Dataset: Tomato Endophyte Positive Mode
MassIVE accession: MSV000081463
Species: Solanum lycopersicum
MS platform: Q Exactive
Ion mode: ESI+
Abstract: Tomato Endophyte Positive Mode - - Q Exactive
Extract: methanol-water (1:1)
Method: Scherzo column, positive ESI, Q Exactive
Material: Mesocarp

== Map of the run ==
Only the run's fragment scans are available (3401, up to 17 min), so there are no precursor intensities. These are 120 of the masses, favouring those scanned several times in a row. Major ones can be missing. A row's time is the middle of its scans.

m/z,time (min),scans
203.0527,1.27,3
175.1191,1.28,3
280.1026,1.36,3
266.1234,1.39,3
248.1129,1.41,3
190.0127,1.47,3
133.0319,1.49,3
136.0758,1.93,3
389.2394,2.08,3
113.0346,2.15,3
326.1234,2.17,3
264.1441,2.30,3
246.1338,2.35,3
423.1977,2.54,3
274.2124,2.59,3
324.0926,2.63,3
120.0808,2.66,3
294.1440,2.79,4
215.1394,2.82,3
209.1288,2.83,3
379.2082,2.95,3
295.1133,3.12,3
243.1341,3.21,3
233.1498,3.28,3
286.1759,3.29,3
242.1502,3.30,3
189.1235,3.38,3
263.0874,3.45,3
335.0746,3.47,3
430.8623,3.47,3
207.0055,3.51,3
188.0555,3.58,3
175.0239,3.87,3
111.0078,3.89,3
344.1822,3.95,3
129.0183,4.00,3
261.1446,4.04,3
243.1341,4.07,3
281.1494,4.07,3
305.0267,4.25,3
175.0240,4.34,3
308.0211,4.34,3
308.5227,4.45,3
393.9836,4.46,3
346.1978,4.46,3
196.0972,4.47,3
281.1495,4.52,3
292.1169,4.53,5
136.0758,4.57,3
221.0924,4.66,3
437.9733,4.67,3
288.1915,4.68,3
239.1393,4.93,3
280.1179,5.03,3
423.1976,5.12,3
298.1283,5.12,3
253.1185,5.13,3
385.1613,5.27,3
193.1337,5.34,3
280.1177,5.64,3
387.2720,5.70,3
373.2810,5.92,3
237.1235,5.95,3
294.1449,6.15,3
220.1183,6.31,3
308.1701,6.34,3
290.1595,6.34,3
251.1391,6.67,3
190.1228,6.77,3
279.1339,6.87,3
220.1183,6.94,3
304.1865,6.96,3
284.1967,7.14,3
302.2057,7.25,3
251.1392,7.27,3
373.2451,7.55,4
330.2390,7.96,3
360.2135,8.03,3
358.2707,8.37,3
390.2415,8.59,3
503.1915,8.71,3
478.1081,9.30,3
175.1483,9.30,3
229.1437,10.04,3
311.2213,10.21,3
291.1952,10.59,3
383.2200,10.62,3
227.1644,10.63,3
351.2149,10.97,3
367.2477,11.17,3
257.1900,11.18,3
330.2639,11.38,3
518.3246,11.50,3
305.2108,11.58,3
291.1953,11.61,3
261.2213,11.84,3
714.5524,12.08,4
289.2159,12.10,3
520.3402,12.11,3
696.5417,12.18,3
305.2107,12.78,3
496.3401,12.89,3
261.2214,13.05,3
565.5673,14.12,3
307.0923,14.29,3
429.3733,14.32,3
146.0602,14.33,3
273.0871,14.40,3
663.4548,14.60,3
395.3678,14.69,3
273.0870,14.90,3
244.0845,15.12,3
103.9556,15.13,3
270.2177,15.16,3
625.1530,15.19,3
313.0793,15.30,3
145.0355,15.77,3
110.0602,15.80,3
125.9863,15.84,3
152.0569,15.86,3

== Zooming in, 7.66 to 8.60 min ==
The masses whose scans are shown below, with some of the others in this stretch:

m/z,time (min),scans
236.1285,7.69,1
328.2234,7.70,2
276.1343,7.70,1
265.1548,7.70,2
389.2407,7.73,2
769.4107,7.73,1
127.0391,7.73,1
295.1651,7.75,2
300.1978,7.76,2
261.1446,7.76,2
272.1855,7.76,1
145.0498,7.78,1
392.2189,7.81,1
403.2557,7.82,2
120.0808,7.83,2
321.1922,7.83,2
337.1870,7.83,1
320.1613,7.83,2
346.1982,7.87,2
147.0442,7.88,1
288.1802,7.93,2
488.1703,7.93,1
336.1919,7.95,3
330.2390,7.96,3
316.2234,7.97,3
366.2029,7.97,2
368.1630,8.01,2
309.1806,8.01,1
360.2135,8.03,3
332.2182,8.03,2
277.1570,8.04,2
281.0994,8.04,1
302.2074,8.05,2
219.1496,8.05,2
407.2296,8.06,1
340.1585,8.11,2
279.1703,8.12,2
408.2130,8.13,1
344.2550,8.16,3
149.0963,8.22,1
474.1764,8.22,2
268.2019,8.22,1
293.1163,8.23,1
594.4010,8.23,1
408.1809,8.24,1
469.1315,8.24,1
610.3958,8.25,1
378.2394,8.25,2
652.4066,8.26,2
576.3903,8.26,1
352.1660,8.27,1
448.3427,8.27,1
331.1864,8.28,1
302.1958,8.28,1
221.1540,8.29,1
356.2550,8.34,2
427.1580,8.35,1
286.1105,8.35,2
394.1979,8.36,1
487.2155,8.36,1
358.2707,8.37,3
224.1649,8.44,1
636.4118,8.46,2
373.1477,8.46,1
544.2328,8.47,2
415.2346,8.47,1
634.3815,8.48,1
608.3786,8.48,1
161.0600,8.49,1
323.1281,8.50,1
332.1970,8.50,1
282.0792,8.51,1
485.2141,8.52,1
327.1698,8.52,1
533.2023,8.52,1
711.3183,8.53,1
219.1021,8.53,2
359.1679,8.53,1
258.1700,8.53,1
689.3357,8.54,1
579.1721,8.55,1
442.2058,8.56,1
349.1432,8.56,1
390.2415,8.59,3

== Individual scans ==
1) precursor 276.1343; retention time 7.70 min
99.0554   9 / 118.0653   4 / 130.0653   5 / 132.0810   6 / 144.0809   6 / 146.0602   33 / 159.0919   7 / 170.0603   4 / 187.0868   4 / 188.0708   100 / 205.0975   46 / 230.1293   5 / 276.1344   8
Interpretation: Likely Alanyl-tryptophan, CC(N)C(=O)NC(Cc1c[nH]c2ccccc12)C(=O)O or a close isomer (C14H17N3O3, [M+H]+). Likely class: Carboxylic acids and derivatives.
Annotated peaks:
276.1344 = C14H18N3O3+ (precursor)
230.1293 = C13H16N3O+ (loss of CH2O2)
205.0975 = C11H13N2O2+ (loss of C3H5NO)
188.0708 = C11H10NO2+ (loss of C3H8N2O)
159.0919 = C10H11N2+ (loss of C4H7NO3)
146.0602 = C9H8NO+ (loss of C5H10N2O2)
144.0809 = C10H10N+ (loss of C4H8N2O3)
132.0810 = C9H10N+ (loss of C5H8N2O3)
130.0653 = C9H8N+ (loss of C5H10N2O3)
118.0653 = C8H8N+ (loss of C6H10N2O3)
99.0554 = C4H7N2O+ (loss of C10H11NO2)

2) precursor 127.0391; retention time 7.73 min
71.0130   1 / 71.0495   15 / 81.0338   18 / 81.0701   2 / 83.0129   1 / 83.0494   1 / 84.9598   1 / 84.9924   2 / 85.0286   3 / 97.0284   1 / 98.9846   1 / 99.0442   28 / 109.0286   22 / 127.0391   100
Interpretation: The ion is C6H7O3+.
Annotated peaks:
127.0391 = C6H7O3+ (precursor)
109.0286 = C6H5O2+ (loss of H2O)
99.0442 = C5H7O2+ (loss of CO)
85.0286 = C4H5O2+ (loss of C2H2O)
84.9924 = C3HO3+ (loss of C3H6)
83.0129 = C4H3O2+ (loss of C2H4O)
81.0338 = C5H5O+ (loss of CH2O2)
71.0495 = C4H7O+ (loss of C2O2)

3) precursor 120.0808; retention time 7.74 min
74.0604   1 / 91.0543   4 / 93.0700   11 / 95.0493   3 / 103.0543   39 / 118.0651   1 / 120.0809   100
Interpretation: The ion is C8H10N+. Possibly formed in the source.
Annotated peaks:
120.0809 = C8H10N+ (precursor)
103.0543 = C8H7+ (loss of NH3)
93.0700 = C7H9+ (loss of HCN)
91.0543 = C7H7+ (loss of CH3N)

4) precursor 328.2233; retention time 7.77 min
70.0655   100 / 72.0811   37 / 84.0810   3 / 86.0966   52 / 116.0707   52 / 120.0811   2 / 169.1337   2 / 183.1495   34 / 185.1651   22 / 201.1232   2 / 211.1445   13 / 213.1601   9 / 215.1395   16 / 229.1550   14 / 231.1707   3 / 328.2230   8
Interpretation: Likely formula C16H29N3O4 ([M+H]+, ion C16H30N3O4+). Likely class: Carboxylic acids and derivatives.
Annotated peaks:
328.2230 = C16H30N3O4+ (precursor)
229.1550 = C11H21N2O3+ (loss of C5H9NO)
215.1395 = C10H19N2O3+ (loss of C6H11NO)
213.1601 = C11H21N2O2+ (loss of C5H9NO2)
211.1445 = C11H19N2O2+ (loss of C5H11NO2)
185.1651 = C10H21N2O+ (loss of C6H9NO3)
183.1495 = C10H19N2O+ (loss of C6H11NO3)
116.0707 = C5H10NO2+
86.0966 = C5H12N+
72.0811 = C4H10N+
70.0655 = C4H8N+
Candidates for C16H29N3O4 [M+H]+, with the chance of each:
Ile-Val-Pro, CCC(C)C(N)C(=O)NC(C(=O)N1CCCC1C(=O)O)C(C)C (14%)
Leu-Val-Pro, CC(C)CC(N)C(=O)NC(C(=O)N1CCCC1C(=O)O)C(C)C (6%)
Val-Ile-Pro, CCC(C)C(NC(=O)C(N)C(C)C)C(=O)N1CCCC1C(=O)O (6%)
other (74%)

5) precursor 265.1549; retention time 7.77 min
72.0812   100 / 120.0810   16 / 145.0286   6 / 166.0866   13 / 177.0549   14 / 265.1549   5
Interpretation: C14H20N2O3, seen as [M+H]+; assigned to Feruloylputrescine, COc1cc(C=CC(=O)NCCCCN)ccc1O. Likely class: Cinnamic acids and derivatives.
Annotated peaks:
265.1549 = C14H21N2O3+ (precursor)
177.0549 = C10H9O3+ feruloyl acylium
166.0866 = C9H12NO2+ (loss of C5H9NO)
145.0286 = C9H5O2+
120.0810 = C8H10N+ (loss of C6H11NO3)
72.0812 = C4H10N+ (*CCCCN)
Candidates for C14H20N2O3 [M+H]+, with the chance of each:
Feruloylputrescine, COc1cc(C=CC(=O)NCCCCN)ccc1O (91%)
other (9%)

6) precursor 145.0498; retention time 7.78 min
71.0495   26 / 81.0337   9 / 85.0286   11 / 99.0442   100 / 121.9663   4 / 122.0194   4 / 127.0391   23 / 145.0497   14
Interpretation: The ion is C6H9O4+.
Annotated peaks:
145.0497 = C6H9O4+ (precursor)
127.0391 = C6H7O3+ (loss of H2O)
99.0442 = C5H7O2+ (loss of CH2O2)
85.0286 = C4H5O2+ (loss of C2H4O2)
81.0337 = C5H5O+ (loss of CH2O2 + H2O)
71.0495 = C4H7O+ (loss of C2H2O3)

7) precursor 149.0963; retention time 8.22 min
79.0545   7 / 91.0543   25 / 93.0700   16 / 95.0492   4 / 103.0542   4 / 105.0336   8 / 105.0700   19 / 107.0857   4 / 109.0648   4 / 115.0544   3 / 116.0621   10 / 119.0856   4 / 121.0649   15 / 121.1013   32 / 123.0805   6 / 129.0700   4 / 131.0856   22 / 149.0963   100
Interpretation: The ion is C10H13O+.
Annotated peaks:
149.0963 = C10H13O+ (precursor)
131.0856 = C10H11+ (loss of H2O)
123.0805 = C8H11O+ (loss of C2H2)
121.1013 = C9H13+ (loss of CO)
121.0649 = C8H9O+ (loss of C2H4)
119.0856 = C9H11+ (loss of CH2O)
116.0621 = C9H8+•
115.0544 = C9H7+
109.0648 = C7H9O+ (loss of C3H4)
107.0857 = C8H11+ (loss of C2H2O)
105.0700 = C8H9+ (loss of C2H4O)
105.0336 = C7H5O+ (loss of C3H8)
103.0542 = C8H7+ (loss of C2H6O)
95.0492 = C6H7O+ (loss of C4H6)
93.0700 = C7H9+ (loss of C3H4O)
91.0543 = C7H7+ (loss of C3H6O)
79.0545 = C6H7+ (loss of C4H6O)

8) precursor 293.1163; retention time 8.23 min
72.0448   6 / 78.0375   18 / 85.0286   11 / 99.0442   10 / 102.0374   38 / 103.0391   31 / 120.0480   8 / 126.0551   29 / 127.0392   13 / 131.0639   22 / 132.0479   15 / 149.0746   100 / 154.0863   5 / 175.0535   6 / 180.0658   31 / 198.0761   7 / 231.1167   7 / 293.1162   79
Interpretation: The ion is C11H21N2O5S+.
Annotated peaks:
293.1162 = C11H21N2O5S+ (precursor)
231.1167 = C10H19N2O2S+ (loss of CH2O3)
198.0761 = C9H12NO4+
180.0658 = C9H10NO3+
175.0535 = C6H11N2O2S+ (loss of C5H10O3)
154.0863 = C8H12NO2+ (loss of C3H9NO3S)
149.0746 = C5H13N2OS+ (loss of C6H8O4)
132.0479 = C5H10NOS+ (loss of C6H11NO4)
131.0639 = C5H11N2S+ (loss of C6H10O5)
127.0392 = C6H7O3+ (loss of C5H14N2O2S)
126.0551 = C6H8NO2+ (loss of C5H13NO3S)
120.0480 = C4H10NOS+ (loss of C7H11NO4)
103.0391 = C4H7O3+ (loss of C7H14N2O2S)
102.0374 = C4H8NS+ (loss of C7H13NO5)
99.0442 = C5H7O2+ (loss of C6H14N2O3S)
85.0286 = C4H5O2+
78.0375 = C2H8NS+
72.0448 = C3H6NO+

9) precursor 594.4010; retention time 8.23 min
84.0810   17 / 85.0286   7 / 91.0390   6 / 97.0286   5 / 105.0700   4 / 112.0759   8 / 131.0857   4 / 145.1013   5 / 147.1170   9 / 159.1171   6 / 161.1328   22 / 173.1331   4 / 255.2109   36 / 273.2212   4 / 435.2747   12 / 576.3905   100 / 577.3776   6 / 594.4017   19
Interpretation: Likely formula C33H55NO8 ([M+H]+, ion C33H56NO8+).
Annotated peaks:
594.4017 = C33H56NO8+ (precursor)
576.3905 = C33H54NO7+ (loss of H2O)
435.2747 = C25H39O6+ (loss of C8H17NO2)
273.2212 = C19H29O+
255.2109 = C19H27+
173.1331 = C13H17+
161.1328 = C12H17+
159.1171 = C12H15+
147.1170 = C11H15+
145.1013 = C11H13+
131.0857 = C10H11+
112.0759 = C6H10NO+
105.0700 = C8H9+
97.0286 = C5H5O2+
91.0390 = C3H7O3+
85.0286 = C4H5O2+
84.0810 = C5H10N+
Candidates for C33H55NO8 [M+H]+, with the chance of each:
CC1CNC2(OC3CC4C5CCC6CC(OC7OC(CO)C(O)C(O)C7O)CCC6(C)C5CCC4(C)C3C2C)C(O)C1 (in silico) (12%)
other (88%)

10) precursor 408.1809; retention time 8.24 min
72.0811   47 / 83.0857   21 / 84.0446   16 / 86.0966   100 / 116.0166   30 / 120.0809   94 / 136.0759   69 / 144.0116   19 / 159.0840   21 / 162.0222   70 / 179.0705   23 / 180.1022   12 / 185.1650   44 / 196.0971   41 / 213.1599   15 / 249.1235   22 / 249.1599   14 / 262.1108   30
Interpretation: Likely formula C16H29N3O7S ([M+H]+, ion C16H30N3O7S+). Likely class: Carboxylic acids and derivatives.
Annotated peaks:
262.1108 = C11H20NO4S+ (loss of C5H10N2O3)
249.1599 = C14H21N2O2+
249.1235 = C13H17N2O3+
213.1599 = C11H21N2O2+ (loss of C5H9NO5S)
196.0971 = C10H14NO3+
185.1650 = C10H21N2O+
180.1022 = C10H14NO2+
179.0705 = C10H11O3+
162.0222 = C5H8NO3S+
159.0840 = C8H15OS+
144.0116 = C5H6NO2S+
136.0759 = C8H10NO+
120.0809 = C8H10N+
116.0166 = C4H6NOS+
86.0966 = C5H12N+
84.0446 = C4H6NO+
83.0857 = C6H11+
72.0811 = C4H10N+
Candidates for C16H29N3O7S [M+H]+, with the chance of each:
CCCC(CCO)SCC(NC(=O)CCC(N)C(=O)O)C(=O)NCC(=O)O (21%)
CCCCC(CO)SCC(NC(=O)CCC(N)C(=O)O)C(=O)NCC(=O)O (in silico) (3%)
other (76%)

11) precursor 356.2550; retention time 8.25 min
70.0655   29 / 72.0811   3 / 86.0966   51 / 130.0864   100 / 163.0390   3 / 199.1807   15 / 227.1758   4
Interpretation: The ion is C18H34N3O4+.
Annotated peaks:
227.1758 = C12H23N2O2+ (loss of C6H11NO2)
199.1807 = C11H23N2O+ (loss of C7H11NO3)
130.0864 = C6H12NO2+
86.0966 = C5H12N+
70.0655 = C4H8N+

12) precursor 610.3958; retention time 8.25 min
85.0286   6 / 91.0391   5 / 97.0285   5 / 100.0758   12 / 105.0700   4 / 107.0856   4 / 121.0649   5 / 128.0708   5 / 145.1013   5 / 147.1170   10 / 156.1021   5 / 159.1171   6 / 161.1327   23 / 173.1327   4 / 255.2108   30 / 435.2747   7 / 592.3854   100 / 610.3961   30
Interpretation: Likely formula C33H55NO9 ([M+H]+, ion C33H56NO9+). Likely class: Steroids and steroid derivatives.
Annotated peaks:
610.3961 = C33H56NO9+ (precursor)
592.3854 = C33H54NO8+ (loss of H2O)
435.2747 = C25H39O6+ (loss of C8H17NO3)
255.2108 = C19H27+
173.1327 = C13H17+
161.1327 = C12H17+
159.1171 = C12H15+
156.1021 = C8H14NO2+
147.1170 = C11H15+
145.1013 = C11H13+
128.0708 = C6H10NO2+
121.0649 = C8H9O+
100.0758 = C5H10NO+
97.0285 = C5H5O2+
91.0391 = C3H7O3+
85.0286 = C4H5O2+
Candidates for C33H55NO9 [M+H]+, with the chance of each:
CC1C2C(CC3C4CCC5CC(OC6OC(CO)C(O)C(O)C6O)CCC5(C)C4CCC32C)OC12NCC(CO)CC2O (in silico) (14%)
other (86%)

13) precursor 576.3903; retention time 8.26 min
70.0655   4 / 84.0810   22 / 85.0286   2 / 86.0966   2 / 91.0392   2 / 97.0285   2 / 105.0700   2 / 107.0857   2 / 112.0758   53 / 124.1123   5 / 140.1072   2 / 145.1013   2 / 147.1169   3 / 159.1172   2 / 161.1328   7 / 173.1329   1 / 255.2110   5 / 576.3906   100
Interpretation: Appears at about the same time as scan 9, and the two masses fit one molecule, C33H55NO8, as [M+H]+ there and [M+H-H2O]+ here. So this ion is probably C33H54NO7+.
Annotated peaks:
576.3906 = C33H54NO7+ (precursor)
255.2110 = C19H27+
161.1328 = C12H17+
147.1169 = C11H15+
140.1072 = C8H14NO+
124.1123 = C8H14N+
112.0758 = C6H10NO+
84.0810 = C5H10N+
70.0655 = C4H8N+

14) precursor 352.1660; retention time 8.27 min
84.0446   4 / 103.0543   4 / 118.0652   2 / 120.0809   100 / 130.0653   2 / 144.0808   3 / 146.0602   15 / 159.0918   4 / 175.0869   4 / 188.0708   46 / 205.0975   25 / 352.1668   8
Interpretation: Level 2: H-phe-trp-oh | C20H21N3O3 | [M+H]+ | NC(Cc1ccccc1)C(=O)NC(Cc1c[nH]c2ccccc12)C(=O)O. Belongs to Carboxylic acids and derivatives.
Annotated peaks:
352.1668 = C20H22N3O3+ (precursor)
205.0975 = C11H13N2O2+ (*NC(Cc1c[nH]c2ccccc12)C(=O)O)
188.0708 = C11H10NO2+ (*C(Cc1c[nH]c2ccccc12)C(=O)O)
175.0869 = C10H11N2O+ (loss of C10H11NO2)
159.0918 = C10H11N2+ tryptophan immonium
146.0602 = C9H8NO+
130.0653 = C9H8N+ indolylmethyl (quinolinium)
120.0809 = C8H10N+ phenylalanine immonium
103.0543 = C8H7+

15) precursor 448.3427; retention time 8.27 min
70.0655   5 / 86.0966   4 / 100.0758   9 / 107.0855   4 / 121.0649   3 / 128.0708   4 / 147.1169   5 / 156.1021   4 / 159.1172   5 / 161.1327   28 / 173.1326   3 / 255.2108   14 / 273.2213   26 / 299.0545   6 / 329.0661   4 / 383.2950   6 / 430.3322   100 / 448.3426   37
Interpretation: The ion is C27H46NO4+.
Annotated peaks:
448.3426 = C27H46NO4+ (precursor)
430.3322 = C27H44NO3+ (loss of H2O)
383.2950 = C26H39O2+
273.2213 = C19H29O+ (loss of C8H17NO3)
255.2108 = C19H27+ (loss of C8H19NO4)
161.1327 = C12H17+
159.1172 = C12H15+
156.1021 = C8H14NO2+
147.1169 = C11H15+
128.0708 = C6H10NO2+
100.0758 = C5H10NO+
70.0655 = C4H8N+

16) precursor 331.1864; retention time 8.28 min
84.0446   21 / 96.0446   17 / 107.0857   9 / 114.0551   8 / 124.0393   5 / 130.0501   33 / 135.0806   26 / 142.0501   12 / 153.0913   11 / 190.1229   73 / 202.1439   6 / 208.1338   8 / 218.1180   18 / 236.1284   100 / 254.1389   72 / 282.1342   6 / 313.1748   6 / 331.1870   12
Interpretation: The ion is C15H27N2O6+. Likely class: Carboxylic acids and derivatives.
Annotated peaks:
331.1870 = C15H27N2O6+ (precursor)
313.1748 = C15H25N2O5+ (loss of H2O)
282.1342 = C14H20NO5+
254.1389 = C13H20NO4+ (loss of C2H7NO2)
236.1284 = C13H18NO3+
218.1180 = C13H16NO2+
208.1338 = C12H18NO2+ (loss of C3H9NO4)
202.1439 = C10H20NO3+ (loss of C5H7NO3)
190.1229 = C12H16NO+
153.0913 = C9H13O2+ (loss of C6H14N2O4)
142.0501 = C6H8NO3+ (loss of C9H19NO3)
135.0806 = C9H11O+ (loss of C6H16N2O5)
130.0501 = C5H8NO3+
124.0393 = C6H6NO2+
114.0551 = C5H8NO2+
107.0857 = C8H11+
96.0446 = C5H6NO+
84.0446 = C4H6NO+

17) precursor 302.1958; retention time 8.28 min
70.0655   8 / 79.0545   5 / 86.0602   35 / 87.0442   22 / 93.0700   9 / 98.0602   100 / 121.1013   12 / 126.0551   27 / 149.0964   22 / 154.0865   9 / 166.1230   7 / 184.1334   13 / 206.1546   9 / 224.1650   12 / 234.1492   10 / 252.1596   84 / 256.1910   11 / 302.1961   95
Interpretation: Likely formula C15H27NO5 ([M+H]+, ion C15H28NO5+). Likely class: Carboxylic acids and derivatives.
Annotated peaks:
302.1961 = C15H28NO5+ (precursor)
256.1910 = C14H26NO3+ (loss of CH2O2)
252.1596 = C14H22NO3+
234.1492 = C14H20NO2+
224.1650 = C13H22NO2+ (loss of C2H6O3)
206.1546 = C13H20NO+
184.1334 = C10H18NO2+ (loss of C5H10O3)
166.1230 = C10H16NO+ (loss of C5H12O4)
154.0865 = C8H12NO2+ (loss of C7H16O3)
149.0964 = C10H13O+
126.0551 = C6H8NO2+ (loss of C9H20O3)
121.1013 = C9H13+ (loss of C6H15NO5)
98.0602 = C5H8NO+
93.0700 = C7H9+
87.0442 = C4H7O2+
86.0602 = C4H8NO+
79.0545 = C6H7+
70.0655 = C4H8N+

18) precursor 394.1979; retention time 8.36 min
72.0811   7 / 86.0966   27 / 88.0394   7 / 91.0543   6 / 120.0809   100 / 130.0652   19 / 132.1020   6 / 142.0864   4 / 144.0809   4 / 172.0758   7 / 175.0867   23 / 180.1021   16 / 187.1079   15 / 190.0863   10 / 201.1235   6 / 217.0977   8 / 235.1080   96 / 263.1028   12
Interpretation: Likely formula C19H27N3O6 ([M+H]+, ion C19H28N3O6+). Likely class: Polypeptides.
Annotated peaks:
263.1028 = C13H15N2O4+ (loss of C6H13NO2)
235.1080 = C12H15N2O3+ (loss of C7H13NO3)
217.0977 = C12H13N2O2+ (loss of C7H15NO4)
201.1235 = C9H17N2O3+ (loss of C10H11NO3)
190.0863 = C11H12NO2+
187.1079 = C8H15N2O3+
180.1021 = C10H14NO2+
175.0867 = C10H11N2O+
172.0758 = C11H10NO+
144.0809 = C10H10N+
142.0864 = C7H12NO2+
132.1020 = C6H14NO2+
130.0652 = C9H8N+
120.0809 = C8H10N+
91.0543 = C7H7+
88.0394 = C3H6NO2+
86.0966 = C5H12N+
72.0811 = C4H10N+

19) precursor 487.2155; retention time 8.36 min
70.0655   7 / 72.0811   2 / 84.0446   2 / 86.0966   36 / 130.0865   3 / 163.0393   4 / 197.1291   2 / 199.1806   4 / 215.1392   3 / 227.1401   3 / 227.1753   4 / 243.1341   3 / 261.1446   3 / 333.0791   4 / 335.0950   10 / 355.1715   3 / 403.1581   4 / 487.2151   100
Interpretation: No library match. No confident formula. Small ions: 130.0865 C6H12NO2+, 86.0966 C5H12N+, 84.0446 C4H6NO+, 72.0811 C4H10N+, 70.0655 C4H8N+. Possible markers: 86.0966 (leucine or isoleucine immonium), 70.0655 (proline immonium).

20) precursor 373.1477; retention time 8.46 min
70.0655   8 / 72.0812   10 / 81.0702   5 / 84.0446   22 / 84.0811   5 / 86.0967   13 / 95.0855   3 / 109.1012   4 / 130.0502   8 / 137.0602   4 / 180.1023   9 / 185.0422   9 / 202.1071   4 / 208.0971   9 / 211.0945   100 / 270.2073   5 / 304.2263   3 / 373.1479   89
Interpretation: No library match. No confident formula. Losses from the precursor: C6H10O5 to 211.0945. Small ions: 130.0502 C5H8NO3+, 86.0967 C5H12N+, 84.0446 C4H6NO+, 81.0702 C6H9+, 72.0812 C4H10N+, 70.0655 C4H8N+. Possible markers: 84.0446 (glutamate or glutamine fragment).

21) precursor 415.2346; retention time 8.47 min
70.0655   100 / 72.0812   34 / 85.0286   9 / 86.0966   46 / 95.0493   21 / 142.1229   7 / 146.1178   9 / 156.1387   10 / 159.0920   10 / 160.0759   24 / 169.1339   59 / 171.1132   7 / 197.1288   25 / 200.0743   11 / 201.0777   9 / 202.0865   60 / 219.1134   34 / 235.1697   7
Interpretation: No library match. Candidate ion formulas, none certain: C22H31N4O4+, score 0.48. Small ions: 171.1132 C8H15N2O2+, 169.1339 C9H17N2O+, 159.0920 C10H11N2+, 156.1387 C9H18NO+, 146.1178 C7H16NO2+, 142.1229 C8H16NO+, 95.0493 C6H7O+, 86.0966 C5H12N+, 85.0286 C4H5O2+, 72.0812 C4H10N+, 70.0655 C4H8N+. Possible markers: 86.0966 (leucine or isoleucine immonium), 70.0655 (proline immonium).

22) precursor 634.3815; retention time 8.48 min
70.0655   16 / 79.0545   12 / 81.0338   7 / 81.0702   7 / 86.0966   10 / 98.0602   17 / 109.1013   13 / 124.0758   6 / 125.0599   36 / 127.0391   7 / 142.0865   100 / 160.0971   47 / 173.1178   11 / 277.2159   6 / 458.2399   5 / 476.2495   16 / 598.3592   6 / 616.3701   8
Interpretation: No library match. Candidate ion formulas, none certain: C31H56NO12+, score 0.80. The first would be C31H55NO12 as [M+H]+. Under C31H56NO12+: peaks explained: 616.3701 C31H54NO11+, 598.3592 C31H52NO10+, 476.2495 C22H38NO10+, 458.2399 C22H36NO9+, 277.2159 C18H29O2+, 173.1178 C9H17O3+, 160.0971 C7H14NO3+, 142.0865 C7H12NO2+, 127.0391 C6H7O3+, 125.0599 C7H9O2+, 124.0758 C7H10NO+, 109.1013 C8H13+, 98.0602 C5H8NO+, 86.0966 C5H12N+, 81.0702 C6H9+, 81.0338 C5H5O+, 79.0545 C6H7+, 70.0655 C4H8N+.

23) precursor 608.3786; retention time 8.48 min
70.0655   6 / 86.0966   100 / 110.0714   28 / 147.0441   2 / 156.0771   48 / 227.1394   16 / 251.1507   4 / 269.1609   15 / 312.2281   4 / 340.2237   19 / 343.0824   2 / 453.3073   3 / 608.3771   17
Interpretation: Likely formula C29H49N7O7 ([M+H]+, ion C29H50N7O7+). Likely class: Polypeptides.
Annotated peaks:
608.3771 = C29H50N7O7+ (precursor)
227.1394 = C11H19N2O3+
156.0771 = C6H10N3O2+
110.0714 = C5H8N3+
86.0966 = C5H12N+
70.0655 = C4H8N+

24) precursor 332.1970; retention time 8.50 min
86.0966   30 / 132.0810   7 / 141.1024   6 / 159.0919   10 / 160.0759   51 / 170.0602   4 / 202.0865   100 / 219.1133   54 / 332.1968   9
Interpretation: Tentatively COC(=O)C(Cc1c[nH]c2ccccc12)NC(=O)C(N)CC(C)C or a related isomer (C18H25N3O3, [M+H]+). Likely class: Carboxylic acids and derivatives.
Annotated peaks:
332.1968 = C18H26N3O3+ (precursor)
219.1133 = C12H15N2O2+ (loss of C6H11NO)
202.0865 = C12H12NO2+ (loss of C6H14N2O)
170.0602 = C11H8NO+ (loss of C7H18N2O2)
160.0759 = C10H10NO+ (loss of C8H16N2O2)
159.0919 = C10H11N2+ (loss of C8H15NO3)
141.1024 = C7H13N2O+ (loss of C11H13NO2)
132.0810 = C9H10N+
86.0966 = C5H12N+

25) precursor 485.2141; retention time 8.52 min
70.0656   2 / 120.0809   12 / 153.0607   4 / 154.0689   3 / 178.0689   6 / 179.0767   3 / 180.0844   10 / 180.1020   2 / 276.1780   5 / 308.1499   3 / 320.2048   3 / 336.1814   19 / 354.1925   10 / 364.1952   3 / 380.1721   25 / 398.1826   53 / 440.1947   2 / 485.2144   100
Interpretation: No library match. Candidate ion formulas, none certain: C23H37N2O5S2+, score 0.13. Small ions: 120.0809 C8H10N+. Possible markers: 120.0809 (phenylalanine immonium).

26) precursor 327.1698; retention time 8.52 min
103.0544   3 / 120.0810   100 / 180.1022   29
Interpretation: Likely COC(=O)C(Cc1ccccc1)NC(=O)C(N)Cc1ccccc1 or a close isomer (C19H22N2O3, [M+H]+). Likely class: Carboxylic acids and derivatives.
Annotated peaks:
180.1022 = C10H14NO2+ (loss of C9H9NO)
120.0810 = C8H10N+

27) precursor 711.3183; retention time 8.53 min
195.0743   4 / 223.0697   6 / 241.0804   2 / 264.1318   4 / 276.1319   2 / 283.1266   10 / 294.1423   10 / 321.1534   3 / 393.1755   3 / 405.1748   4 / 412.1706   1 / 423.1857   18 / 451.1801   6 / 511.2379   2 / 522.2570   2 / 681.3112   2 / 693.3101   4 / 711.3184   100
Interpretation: Likely formula C29H48N6O13 ([M+Na]+, ion C29H48N6NaO13+). Likely class: Carboxylic acids and derivatives. Another ion of the same compound would help confirm this.
Annotated peaks:
711.3184 = C29H48N6NaO13+ (precursor)
693.3101 = C29H46N6NaO12+ (loss of H2O)
283.1266 = C11H20N2NaO5+
276.1319 = C12H19N3NaO3+
264.1318 = C11H19N3NaO3+
195.0743 = C7H12N2NaO3+

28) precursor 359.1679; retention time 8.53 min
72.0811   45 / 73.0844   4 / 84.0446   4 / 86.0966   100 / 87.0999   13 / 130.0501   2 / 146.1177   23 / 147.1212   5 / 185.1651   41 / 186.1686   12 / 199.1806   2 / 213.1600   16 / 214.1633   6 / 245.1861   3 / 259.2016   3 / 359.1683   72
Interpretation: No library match. No confident formula. Small ions: 146.1177 C7H16NO2+, 86.0966 C5H12N+, 72.0811 C4H10N+. Possible markers: 86.0966 (leucine or isoleucine immonium).

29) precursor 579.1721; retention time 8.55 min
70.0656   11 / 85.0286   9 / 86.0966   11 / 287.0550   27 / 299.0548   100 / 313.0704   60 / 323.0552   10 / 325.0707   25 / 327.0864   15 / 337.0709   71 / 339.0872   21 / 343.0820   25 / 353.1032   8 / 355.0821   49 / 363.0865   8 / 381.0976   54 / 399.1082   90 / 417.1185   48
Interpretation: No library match. No confident formula. Losses from the precursor: C6H10O5 to 417.1185, C6H12O6 to 399.1082. Small ions: 86.0966 C5H12N+, 85.0286 C4H5O2+, 70.0656 C4H8N+.

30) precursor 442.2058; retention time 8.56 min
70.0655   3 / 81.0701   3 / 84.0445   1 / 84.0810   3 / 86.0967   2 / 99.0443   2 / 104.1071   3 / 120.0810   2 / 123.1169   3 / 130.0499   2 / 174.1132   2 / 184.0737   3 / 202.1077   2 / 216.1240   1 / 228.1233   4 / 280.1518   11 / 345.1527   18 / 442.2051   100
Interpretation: Likely formula C19H33NO9 ([M+Na]+, ion C19H33NNaO9+). This scan alone may not settle the call.
Annotated peaks:
442.2051 = C19H33NNaO9+ (precursor)
345.1527 = C14H26NaO8+ (loss of C5H7NO)
280.1518 = C13H23NNaO4+ (loss of C6H10O5)
228.1233 = C11H18NO4+
216.1240 = C10H18NO4+
202.1077 = C9H16NO4+
174.1132 = C8H16NO3+
130.0499 = C5H8NO3+
123.1169 = C9H15+
120.0810 = C8H10N+
104.1071 = C5H14NO+
99.0443 = C5H7O2+
86.0967 = C5H12N+
84.0810 = C5H10N+
84.0445 = C4H6NO+
81.0701 = C6H9+
70.0655 = C4H8N+

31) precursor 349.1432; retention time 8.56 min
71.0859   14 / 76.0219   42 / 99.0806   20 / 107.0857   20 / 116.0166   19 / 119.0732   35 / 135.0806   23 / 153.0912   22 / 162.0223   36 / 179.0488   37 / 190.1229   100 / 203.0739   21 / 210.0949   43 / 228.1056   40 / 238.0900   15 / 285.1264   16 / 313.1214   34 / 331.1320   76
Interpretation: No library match. Candidate ion formulas, none certain: C14H25N2O6S+, score 0.78. The first would be C14H24N2O6S as [M+H]+. Under C14H25N2O6S+: assigned product ions: 331.1320 C14H23N2O5S+, 313.1214 C14H21N2O4S+, 285.1264 C13H21N2O3S+, 238.0900 C12H16NO2S+, 228.1056 C11H18NO2S+, 210.0949 C11H16NOS+, 203.0739 C9H15O3S+, 190.1229 C12H16NO+, 162.0223 C5H8NO3S+, 153.0912 C9H13O2+, 135.0806 C9H11O+, 116.0166 C4H6NOS+, 107.0857 C8H11+, 99.0806 C6H11O+, 76.0219 C2H6NS+, 71.0859 C5H11+. Losses from the precursor: H2O to 331.1320, 2 H2O to 313.1214, CH2O2 + H2O to 285.1264.

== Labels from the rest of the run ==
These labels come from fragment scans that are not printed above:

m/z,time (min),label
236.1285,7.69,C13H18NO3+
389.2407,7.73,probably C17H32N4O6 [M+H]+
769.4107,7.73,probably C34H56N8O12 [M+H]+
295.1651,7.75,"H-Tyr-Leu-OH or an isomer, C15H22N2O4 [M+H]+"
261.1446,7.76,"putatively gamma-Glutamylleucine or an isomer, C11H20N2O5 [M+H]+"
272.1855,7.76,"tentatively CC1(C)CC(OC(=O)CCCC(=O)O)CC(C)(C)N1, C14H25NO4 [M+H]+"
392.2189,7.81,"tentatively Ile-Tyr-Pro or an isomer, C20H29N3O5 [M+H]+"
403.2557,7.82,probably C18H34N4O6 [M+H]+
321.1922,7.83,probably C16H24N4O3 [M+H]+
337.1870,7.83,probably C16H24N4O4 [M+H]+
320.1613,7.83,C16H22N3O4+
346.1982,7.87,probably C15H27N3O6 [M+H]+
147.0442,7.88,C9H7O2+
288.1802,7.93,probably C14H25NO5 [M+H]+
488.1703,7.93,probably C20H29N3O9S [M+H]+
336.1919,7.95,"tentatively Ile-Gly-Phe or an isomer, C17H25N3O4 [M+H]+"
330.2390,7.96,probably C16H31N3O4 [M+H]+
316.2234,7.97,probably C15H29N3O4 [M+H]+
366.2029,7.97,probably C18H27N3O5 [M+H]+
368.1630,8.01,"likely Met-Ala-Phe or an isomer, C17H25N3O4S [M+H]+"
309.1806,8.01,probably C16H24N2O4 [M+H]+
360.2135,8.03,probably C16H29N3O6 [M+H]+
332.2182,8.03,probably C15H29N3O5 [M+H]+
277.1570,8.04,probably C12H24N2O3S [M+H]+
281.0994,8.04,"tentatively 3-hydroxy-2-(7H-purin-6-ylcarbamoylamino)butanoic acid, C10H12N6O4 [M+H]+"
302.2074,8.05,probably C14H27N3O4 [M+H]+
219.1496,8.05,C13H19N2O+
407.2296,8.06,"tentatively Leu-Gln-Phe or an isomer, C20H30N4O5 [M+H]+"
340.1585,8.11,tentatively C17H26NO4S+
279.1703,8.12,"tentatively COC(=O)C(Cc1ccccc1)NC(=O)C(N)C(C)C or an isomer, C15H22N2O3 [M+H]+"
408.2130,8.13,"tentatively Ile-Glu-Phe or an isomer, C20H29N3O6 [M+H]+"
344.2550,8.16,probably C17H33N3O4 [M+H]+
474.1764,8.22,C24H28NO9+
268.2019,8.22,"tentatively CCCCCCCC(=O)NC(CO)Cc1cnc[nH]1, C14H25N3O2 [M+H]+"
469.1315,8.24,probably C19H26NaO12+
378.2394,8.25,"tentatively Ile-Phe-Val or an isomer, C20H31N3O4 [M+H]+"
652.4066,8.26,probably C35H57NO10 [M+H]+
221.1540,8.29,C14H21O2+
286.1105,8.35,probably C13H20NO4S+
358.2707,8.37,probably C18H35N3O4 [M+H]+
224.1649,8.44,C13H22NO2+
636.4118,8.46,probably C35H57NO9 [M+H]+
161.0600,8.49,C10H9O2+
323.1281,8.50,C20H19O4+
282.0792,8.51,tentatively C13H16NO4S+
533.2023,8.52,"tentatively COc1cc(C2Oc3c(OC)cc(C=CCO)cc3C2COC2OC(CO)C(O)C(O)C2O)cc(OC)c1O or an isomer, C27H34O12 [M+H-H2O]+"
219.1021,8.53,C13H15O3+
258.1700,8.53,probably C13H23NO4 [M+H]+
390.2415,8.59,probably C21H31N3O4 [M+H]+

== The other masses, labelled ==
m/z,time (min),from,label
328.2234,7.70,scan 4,probably C16H29N3O4 [M+H]+
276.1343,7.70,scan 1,"likely Alanyl-tryptophan or an isomer, C14H17N3O3 [M+H]+"
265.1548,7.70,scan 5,"Feruloylputrescine, C14H20N2O3 [M+H]+"
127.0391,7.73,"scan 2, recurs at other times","C6H7O3+ (perhaps background, or a peak's tail)"
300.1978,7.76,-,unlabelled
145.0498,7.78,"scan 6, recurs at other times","C6H9O4+ (perhaps background, or a peak's tail)"
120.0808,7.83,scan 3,C8H10N+
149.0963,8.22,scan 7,C10H13O+
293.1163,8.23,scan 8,C11H21N2O5S+
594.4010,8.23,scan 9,probably C33H55NO8 [M+H]+
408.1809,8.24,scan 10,probably C16H29N3O7S [M+H]+
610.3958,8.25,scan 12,probably C33H55NO9 [M+H]+
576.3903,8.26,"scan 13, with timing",probably [M+H-H2O]+ of the molecule that gives 594.4010 (C33H55NO8)
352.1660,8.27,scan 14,"putatively H-phe-trp-oh, C20H21N3O3 [M+H]+"
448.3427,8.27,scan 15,C27H46NO4+
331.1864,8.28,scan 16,C15H27N2O6+
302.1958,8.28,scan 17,probably C15H27NO5 [M+H]+
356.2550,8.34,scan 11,C18H34N3O4+
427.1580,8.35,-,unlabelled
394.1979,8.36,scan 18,probably C19H27N3O6 [M+H]+
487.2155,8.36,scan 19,unlabelled
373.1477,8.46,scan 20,unlabelled
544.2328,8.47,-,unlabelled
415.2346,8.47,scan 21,unlabelled
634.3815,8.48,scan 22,unlabelled
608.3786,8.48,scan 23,probably C29H49N7O7 [M+H]+
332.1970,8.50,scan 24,"tentatively COC(=O)C(Cc1c[nH]c2ccccc12)NC(=O)C(N)CC(C)C or an isomer, C18H25N3O3 [M+H]+"
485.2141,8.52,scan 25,unlabelled
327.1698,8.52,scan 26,"likely COC(=O)C(Cc1ccccc1)NC(=O)C(N)Cc1ccccc1 or an isomer, C19H22N2O3 [M+H]+"
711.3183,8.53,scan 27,probably C29H48N6O13 [M+Na]+
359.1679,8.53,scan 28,unlabelled
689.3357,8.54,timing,probably [M+H]+ of the molecule that gives 711.3183 (C29H48N6O13)
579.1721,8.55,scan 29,unlabelled
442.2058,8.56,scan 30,probably C19H33NO9 [M+Na]+
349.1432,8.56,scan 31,unlabelled

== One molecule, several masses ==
- At 8.23 min, 2 masses probably come from one molecule, C33H55NO8: 594.4010 [M+H]+ and 576.3903 [M+H-H2O]+.
- At 8.53 min, 2 masses probably come from one molecule, C29H48N6O13: 711.3183 [M+Na]+ and 689.3357 [M+H]+.